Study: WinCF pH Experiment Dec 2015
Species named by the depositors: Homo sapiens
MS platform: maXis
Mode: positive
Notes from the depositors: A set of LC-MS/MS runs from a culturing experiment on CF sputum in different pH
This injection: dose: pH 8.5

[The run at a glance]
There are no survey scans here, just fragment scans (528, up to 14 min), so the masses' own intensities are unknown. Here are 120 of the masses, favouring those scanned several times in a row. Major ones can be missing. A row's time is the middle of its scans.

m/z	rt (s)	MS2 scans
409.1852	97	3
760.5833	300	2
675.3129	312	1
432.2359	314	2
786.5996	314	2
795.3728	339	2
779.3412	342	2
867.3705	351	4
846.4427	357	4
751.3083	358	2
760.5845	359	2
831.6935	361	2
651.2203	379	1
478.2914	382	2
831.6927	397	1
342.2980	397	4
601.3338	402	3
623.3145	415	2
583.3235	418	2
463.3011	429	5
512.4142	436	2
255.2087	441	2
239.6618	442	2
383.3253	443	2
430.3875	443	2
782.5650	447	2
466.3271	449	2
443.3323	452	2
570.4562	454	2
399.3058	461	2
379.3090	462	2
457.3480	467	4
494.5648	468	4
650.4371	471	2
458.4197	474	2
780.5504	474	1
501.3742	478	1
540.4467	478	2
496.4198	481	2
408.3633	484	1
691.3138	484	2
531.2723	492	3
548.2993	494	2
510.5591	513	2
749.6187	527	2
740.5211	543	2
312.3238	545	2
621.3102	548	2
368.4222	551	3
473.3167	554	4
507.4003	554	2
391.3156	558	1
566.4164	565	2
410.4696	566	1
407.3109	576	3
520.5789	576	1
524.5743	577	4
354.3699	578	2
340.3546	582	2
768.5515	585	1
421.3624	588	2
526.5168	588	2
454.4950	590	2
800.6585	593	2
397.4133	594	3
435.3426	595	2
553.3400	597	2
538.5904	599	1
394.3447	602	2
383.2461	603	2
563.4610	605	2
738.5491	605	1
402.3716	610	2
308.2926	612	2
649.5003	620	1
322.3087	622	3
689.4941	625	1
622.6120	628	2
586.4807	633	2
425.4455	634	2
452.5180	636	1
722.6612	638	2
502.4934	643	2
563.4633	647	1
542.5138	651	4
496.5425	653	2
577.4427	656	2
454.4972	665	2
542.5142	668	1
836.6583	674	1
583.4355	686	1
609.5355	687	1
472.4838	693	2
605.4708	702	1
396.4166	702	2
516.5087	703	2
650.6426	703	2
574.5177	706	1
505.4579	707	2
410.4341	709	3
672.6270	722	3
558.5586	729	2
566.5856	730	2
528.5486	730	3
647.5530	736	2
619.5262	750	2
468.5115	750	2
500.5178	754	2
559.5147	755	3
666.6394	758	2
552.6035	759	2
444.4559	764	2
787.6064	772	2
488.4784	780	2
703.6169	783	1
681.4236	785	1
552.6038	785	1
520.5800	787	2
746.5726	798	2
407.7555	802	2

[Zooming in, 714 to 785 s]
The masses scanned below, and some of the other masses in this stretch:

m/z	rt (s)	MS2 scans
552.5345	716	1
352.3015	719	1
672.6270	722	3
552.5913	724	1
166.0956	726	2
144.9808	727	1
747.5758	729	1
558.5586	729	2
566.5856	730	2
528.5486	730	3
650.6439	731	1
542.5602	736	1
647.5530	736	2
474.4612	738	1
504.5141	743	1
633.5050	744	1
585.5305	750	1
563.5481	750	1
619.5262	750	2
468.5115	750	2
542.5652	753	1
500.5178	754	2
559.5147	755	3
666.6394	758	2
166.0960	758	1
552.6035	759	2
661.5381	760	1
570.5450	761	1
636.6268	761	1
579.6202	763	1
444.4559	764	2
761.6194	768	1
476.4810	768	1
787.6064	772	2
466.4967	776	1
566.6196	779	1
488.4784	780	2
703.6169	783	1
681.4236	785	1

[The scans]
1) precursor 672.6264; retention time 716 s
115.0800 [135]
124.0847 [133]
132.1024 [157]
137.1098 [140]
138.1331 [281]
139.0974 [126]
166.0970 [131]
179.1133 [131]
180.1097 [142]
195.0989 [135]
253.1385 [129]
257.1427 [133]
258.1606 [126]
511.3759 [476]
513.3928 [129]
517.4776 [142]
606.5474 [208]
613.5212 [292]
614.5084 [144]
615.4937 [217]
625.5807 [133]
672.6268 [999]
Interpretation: Best ion formula, uncertain: C42H83NNaO3+. This ion alone may not settle the call. Much of the strong signal is not assigned to this ion.

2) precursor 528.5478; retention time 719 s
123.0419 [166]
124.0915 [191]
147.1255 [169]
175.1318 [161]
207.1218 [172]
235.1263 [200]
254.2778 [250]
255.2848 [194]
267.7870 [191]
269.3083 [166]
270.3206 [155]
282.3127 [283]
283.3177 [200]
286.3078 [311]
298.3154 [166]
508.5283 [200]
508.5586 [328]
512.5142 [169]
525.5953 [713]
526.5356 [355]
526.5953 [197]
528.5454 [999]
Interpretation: No annotation.

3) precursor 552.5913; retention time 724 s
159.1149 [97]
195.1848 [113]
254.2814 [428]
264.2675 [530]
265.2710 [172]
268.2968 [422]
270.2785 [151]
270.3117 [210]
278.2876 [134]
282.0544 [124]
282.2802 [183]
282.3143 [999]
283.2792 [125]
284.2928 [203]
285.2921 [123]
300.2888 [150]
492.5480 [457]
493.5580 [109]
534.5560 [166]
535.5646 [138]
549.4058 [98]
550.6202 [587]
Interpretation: Mass differences fit NH3 to 535.5646.

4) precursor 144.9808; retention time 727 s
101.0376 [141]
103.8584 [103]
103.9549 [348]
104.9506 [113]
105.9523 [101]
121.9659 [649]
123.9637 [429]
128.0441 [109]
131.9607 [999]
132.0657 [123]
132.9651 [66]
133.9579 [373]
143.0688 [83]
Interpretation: Likely inorganic or metal-containing ion. Estimated probability 0.80.

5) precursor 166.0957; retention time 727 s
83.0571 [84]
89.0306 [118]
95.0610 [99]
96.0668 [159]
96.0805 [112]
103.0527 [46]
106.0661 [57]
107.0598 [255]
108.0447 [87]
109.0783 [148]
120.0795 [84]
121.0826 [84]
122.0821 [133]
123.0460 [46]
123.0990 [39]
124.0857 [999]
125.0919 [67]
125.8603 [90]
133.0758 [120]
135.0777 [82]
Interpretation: C8H12N3O+; most likely C8H11N3O as [M+H]+. No structure assigned. This scan alone may not settle the call. Estimated probability 0.91.
Fragment ions: 95.0610 C5H7N2+ loss of C3H5NO; 96.0805 C6H10N+ loss of C2H2N2O; 107.0598 C6H7N2+ loss of C2H5NO; 108.0447 C6H6NO+ loss of C2H6N2; 124.0857 C6H10N3+ loss of C2H2O

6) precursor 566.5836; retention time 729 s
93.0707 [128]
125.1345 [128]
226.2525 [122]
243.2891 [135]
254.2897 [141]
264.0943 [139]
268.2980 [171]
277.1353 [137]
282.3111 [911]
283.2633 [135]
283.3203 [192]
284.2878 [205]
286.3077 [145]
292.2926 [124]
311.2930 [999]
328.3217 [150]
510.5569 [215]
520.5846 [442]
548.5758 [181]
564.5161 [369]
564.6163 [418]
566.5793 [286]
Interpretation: Best ion formula, uncertain: C37H76NO2+.

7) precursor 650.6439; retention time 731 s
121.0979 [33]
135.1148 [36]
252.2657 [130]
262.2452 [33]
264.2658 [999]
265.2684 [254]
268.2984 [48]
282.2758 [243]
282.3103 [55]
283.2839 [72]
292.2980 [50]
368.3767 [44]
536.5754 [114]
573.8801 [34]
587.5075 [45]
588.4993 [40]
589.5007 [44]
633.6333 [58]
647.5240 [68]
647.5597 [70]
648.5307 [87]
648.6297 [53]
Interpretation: The fragments point to ceramide: Cer 18:1;O2/24:0, C42H83NO3, [M+H]+.
Fragment ions: 264.2658 C18H34N+; 268.2984 C18H38N+; 292.2980 C20H38N+; 536.5754 C36H74NO+

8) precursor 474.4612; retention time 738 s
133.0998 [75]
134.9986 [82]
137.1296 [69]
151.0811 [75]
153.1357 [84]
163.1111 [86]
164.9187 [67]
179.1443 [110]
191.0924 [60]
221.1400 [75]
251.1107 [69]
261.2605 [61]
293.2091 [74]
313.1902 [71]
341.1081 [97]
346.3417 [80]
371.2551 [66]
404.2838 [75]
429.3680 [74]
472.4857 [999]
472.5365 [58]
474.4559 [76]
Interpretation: Best ion formula, uncertain: C30H61NNaO+. This ion alone may not settle the call. Much of the strong signal is not assigned to this ion.

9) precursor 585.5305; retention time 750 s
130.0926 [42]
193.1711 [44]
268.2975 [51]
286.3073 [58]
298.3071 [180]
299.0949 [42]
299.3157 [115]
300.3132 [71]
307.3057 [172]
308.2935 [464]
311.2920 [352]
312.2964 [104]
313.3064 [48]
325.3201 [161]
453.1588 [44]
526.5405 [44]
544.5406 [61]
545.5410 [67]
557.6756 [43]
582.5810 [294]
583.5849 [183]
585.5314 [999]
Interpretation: Best ion formula, uncertain: C36H70N2NaO2+. This ion alone may not settle the call. Estimated probability 0.72.
Fragment ions: 268.2975 C18H38N+; 286.3073 C18H40NO+; 298.3071 C19H40NO+; 307.3057 C18H40N2Na+; 311.2920 C20H39O2+; 325.3201 C20H41N2O+; 545.5410 C36H69N2O+ loss of HNaO; 585.5314 C36H70N2NaO2+ (precursor)

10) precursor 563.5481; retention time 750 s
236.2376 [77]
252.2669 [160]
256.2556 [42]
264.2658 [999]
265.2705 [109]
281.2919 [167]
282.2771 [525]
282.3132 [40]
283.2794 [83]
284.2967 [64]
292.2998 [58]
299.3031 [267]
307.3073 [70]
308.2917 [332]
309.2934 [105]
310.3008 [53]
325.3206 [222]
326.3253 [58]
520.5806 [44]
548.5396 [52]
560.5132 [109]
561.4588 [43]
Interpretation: Best ion formula, uncertain: C36H71N2O2+. Estimated probability 0.58.
Fragment ions: 236.2376 C16H30N+; 252.2669 C17H34N+; 264.2658 C18H34N+; 282.2771 C18H36NO+; 282.3132 C19H40N+; 292.2998 C20H38N+; 299.3031 C18H39N2O+; 308.2917 C20H38NO+; 325.3206 C20H41N2O+

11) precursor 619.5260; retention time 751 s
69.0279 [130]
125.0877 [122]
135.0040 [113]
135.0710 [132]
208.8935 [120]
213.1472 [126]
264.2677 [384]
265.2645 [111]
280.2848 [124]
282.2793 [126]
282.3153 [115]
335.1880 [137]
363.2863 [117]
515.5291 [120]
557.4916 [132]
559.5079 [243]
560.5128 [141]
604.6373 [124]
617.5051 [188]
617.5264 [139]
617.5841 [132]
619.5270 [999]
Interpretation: Best ion formula, uncertain: C39H71O5+. This scan alone may not settle the call. Much of the strong signal is not assigned to this ion.

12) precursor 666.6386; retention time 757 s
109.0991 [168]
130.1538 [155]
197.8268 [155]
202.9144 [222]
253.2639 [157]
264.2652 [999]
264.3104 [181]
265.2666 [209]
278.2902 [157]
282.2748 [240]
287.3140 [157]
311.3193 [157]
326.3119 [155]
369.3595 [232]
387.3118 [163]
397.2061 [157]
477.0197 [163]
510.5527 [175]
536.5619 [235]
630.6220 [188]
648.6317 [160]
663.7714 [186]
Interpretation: Best ion formula, uncertain: C42H84NO4+. Much of the strong signal is not assigned to this ion.

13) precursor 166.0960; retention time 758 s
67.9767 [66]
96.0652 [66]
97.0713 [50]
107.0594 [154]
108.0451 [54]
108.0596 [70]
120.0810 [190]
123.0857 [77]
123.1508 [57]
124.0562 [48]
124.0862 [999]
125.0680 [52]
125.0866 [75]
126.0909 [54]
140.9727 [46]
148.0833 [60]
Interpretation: C8H12N3O+; most likely C8H11N3O as [M+H]+. No structure assigned. This scan alone may not settle the call. Estimated probability 0.86.
Fragment ions: 107.0594 C6H7N2+ loss of C2H5NO; 108.0451 C6H6NO+ loss of C2H6N2; 124.0862 C6H10N3+ loss of C2H2O
Candidates for C8H11N3O [M+H]+, with the chance of each: N-(4,6-dimethylpyrimidin-2-yl)acetamide, CC(=O)Nc1nc(C)cc(C)n1, p=0.15; other, p=0.85

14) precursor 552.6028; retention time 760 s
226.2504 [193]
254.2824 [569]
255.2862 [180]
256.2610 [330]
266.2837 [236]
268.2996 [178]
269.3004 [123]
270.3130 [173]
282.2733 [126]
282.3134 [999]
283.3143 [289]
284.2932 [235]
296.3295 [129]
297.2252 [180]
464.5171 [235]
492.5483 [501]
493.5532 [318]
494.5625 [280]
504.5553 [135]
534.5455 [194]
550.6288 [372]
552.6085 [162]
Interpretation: Best ion formula, uncertain: C37H78NO+. This scan alone may not settle the call. Estimated probability 0.81.
Fragment ions: 254.2824 C17H36N+; 256.2610 C16H34NO+; 266.2837 C18H36N+; 268.2996 C18H38N+; 270.3130 C18H40N+; 282.3134 C19H40N+; 284.2932 C18H38NO+; 296.3295 C20H42N+; 464.5171 C32H66N+ loss of C5H12O; 492.5483 C34H70N+ loss of C3H8O; 494.5625 C34H72N+ loss of C3H6O; 552.6085 C37H78NO+ (precursor)

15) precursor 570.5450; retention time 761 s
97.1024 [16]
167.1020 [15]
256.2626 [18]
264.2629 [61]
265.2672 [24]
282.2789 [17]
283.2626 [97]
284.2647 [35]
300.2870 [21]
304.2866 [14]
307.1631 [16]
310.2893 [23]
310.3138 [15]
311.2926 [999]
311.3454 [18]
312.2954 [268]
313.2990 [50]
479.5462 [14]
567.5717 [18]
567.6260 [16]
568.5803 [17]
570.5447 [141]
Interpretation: Best ion formula, uncertain: C35H72NO4+. This scan alone may not settle the call. Estimated probability 0.68.
Fragment ions: 283.2626 C18H35O2+; 311.2926 C20H39O2+; 570.5447 C35H72NO4+ (precursor)

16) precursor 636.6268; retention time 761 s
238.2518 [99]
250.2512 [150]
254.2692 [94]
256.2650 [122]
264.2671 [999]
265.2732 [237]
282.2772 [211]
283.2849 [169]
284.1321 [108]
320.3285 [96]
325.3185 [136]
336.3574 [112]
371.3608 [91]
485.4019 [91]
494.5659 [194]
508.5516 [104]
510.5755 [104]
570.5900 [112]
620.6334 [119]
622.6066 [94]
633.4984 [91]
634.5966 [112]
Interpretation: Level 3: Cer 18:1;O2/23:0 | C41H81NO3 | [M+H]+.
Fragment ions: 238.2518 C16H32N+; 250.2512 C17H32N+; 264.2671 C18H34N+; 282.2772 C18H36NO+; 320.3285 C22H42N+; 494.5659 C34H72N+; 622.6066 C40H80NO3+ loss of CH2

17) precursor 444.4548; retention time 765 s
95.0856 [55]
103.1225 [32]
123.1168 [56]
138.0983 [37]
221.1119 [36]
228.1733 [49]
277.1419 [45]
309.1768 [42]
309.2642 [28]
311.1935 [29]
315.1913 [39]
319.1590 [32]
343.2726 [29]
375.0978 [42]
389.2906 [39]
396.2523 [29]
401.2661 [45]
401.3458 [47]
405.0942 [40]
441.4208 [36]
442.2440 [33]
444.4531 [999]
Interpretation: Best ion formula, uncertain: C31H58N+.

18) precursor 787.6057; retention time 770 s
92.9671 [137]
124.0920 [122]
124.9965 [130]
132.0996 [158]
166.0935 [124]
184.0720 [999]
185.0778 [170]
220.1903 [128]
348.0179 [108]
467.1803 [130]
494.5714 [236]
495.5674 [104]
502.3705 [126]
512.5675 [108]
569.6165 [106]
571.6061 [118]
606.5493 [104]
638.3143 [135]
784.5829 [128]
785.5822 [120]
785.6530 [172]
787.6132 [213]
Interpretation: A weak lead: SM 42:6;O2, C47H85N2O6P, [M+H-H2O]+.

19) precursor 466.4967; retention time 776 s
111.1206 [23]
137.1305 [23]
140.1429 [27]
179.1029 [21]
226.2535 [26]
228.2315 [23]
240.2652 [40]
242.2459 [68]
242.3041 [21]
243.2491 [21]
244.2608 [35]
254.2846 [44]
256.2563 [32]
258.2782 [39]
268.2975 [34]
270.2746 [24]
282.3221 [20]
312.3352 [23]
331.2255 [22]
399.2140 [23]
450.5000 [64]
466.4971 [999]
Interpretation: Best ion formula, uncertain: C31H64NO+. This scan alone may not settle the call.

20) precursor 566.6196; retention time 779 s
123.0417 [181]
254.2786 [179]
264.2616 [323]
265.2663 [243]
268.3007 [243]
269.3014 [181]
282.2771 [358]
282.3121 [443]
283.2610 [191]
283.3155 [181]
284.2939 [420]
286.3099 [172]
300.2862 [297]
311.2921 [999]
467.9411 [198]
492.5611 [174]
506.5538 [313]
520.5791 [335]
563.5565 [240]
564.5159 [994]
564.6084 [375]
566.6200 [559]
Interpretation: Best ion formula, uncertain: C38H80NO+. This scan alone may not settle the call. Much of the strong signal is not assigned to this ion.

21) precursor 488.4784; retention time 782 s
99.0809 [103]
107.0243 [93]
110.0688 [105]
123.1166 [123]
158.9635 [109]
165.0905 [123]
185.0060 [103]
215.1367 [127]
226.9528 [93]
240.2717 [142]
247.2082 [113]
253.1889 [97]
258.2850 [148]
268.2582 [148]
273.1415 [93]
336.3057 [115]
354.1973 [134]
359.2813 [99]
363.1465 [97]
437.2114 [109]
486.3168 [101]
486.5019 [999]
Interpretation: Best ion formula, uncertain: C31H63NNaO+. This ion alone may not settle the call. Much of the strong signal is not assigned to this ion.

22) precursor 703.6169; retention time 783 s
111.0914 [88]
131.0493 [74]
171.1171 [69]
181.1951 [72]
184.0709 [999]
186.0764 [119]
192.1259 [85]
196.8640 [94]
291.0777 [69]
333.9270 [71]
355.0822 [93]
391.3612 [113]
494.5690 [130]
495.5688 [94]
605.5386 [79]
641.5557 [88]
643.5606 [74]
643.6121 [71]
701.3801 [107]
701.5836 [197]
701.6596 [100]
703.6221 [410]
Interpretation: Small ions: 171.1171 C13H15+, 111.0914 C6H11N2+.

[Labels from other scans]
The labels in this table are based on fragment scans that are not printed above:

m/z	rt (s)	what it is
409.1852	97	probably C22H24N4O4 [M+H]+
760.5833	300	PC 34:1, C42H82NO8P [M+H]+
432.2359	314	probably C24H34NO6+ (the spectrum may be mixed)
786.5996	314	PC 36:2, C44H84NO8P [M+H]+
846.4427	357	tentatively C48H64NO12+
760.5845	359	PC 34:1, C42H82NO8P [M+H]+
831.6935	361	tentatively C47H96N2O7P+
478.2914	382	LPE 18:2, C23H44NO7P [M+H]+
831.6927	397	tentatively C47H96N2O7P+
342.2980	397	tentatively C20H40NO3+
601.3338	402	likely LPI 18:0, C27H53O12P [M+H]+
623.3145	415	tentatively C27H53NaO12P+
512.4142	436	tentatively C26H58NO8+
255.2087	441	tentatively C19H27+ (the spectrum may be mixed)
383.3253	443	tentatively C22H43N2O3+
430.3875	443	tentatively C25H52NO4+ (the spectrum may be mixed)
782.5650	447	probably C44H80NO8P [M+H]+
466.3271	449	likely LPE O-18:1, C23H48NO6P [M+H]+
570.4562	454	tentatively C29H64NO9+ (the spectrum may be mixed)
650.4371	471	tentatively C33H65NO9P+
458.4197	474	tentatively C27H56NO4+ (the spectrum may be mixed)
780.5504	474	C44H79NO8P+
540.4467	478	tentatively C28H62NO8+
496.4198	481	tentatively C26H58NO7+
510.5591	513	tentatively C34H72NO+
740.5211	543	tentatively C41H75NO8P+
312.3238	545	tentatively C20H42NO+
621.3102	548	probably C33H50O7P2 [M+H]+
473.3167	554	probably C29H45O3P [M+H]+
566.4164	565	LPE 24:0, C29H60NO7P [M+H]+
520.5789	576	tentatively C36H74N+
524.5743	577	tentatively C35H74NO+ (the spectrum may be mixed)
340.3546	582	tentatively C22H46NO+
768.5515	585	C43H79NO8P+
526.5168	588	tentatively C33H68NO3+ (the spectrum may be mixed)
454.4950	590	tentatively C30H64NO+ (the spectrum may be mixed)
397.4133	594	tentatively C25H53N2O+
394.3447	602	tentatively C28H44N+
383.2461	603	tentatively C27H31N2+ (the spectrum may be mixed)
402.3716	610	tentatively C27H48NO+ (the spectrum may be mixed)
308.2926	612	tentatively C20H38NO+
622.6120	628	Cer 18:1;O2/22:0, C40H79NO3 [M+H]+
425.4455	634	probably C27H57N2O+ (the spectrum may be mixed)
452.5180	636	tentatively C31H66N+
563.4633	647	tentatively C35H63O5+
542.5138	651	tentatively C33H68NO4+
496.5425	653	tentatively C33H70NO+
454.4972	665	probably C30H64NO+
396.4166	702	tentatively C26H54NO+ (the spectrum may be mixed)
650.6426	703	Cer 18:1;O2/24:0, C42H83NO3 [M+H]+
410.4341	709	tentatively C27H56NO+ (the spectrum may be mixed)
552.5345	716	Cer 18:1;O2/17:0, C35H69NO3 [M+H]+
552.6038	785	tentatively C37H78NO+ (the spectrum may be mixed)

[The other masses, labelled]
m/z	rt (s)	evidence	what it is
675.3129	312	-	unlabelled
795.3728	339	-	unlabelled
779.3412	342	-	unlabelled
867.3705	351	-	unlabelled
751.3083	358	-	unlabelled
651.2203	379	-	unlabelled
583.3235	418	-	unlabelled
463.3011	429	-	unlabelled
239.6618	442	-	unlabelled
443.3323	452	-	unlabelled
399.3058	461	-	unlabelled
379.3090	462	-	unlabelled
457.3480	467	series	likely a PEG-type polymer or detergent, in a series with steps of C2H4O
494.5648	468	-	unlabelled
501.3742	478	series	likely a PEG-type polymer or detergent, in a series with steps of C2H4O
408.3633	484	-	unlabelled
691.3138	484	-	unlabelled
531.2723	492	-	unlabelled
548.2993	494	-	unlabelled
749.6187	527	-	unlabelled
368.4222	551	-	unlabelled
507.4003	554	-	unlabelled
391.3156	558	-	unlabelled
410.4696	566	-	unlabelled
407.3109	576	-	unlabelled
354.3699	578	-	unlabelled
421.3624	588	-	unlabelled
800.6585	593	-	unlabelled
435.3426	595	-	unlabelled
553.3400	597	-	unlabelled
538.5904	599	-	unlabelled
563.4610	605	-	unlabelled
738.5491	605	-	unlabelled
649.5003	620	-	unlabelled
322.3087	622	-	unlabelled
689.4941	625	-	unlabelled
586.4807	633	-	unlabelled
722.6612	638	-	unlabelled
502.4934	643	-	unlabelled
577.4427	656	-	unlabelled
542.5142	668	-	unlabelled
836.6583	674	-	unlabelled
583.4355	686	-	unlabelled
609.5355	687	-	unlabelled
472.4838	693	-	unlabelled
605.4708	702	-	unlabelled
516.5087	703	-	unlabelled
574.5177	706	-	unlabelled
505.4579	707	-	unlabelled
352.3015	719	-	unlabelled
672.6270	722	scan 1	tentatively C42H83NNaO3+ (the spectrum may be mixed)
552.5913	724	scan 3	unlabelled
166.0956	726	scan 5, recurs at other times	probably C8H11N3O [M+H]+ (perhaps background, or a peak's tail)
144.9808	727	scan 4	probably an inorganic or metal-containing ion
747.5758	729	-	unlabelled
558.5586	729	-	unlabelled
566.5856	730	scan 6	tentatively C37H76NO2+
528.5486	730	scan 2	unlabelled
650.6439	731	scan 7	Cer 18:1;O2/24:0, C42H83NO3 [M+H]+
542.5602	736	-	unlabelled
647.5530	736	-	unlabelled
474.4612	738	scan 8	tentatively C30H61NNaO+ (the spectrum may be mixed)
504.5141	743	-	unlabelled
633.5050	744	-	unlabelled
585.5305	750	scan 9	tentatively C36H70N2NaO2+
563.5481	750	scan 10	tentatively C36H71N2O2+
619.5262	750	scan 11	tentatively C39H71O5+ (the spectrum may be mixed)
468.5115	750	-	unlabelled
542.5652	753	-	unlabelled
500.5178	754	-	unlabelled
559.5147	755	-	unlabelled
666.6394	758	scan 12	tentatively C42H84NO4+ (the spectrum may be mixed)
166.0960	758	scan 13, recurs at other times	probably C8H11N3O [M+H]+ (perhaps background, or a peak's tail)
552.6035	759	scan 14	tentatively C37H78NO+
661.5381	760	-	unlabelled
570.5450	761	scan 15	tentatively C35H72NO4+
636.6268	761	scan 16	Cer 18:1;O2/23:0, C41H81NO3 [M+H]+
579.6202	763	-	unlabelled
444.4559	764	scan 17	tentatively C31H58N+
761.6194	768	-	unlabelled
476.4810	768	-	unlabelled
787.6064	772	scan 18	tentatively SM 42:6;O2, C47H85N2O6P [M+H-H2O]+
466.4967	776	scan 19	tentatively C31H64NO+
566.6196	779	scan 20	tentatively C38H80NO+ (the spectrum may be mixed)
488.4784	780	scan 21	tentatively C31H63NNaO+ (the spectrum may be mixed)
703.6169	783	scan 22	unlabelled
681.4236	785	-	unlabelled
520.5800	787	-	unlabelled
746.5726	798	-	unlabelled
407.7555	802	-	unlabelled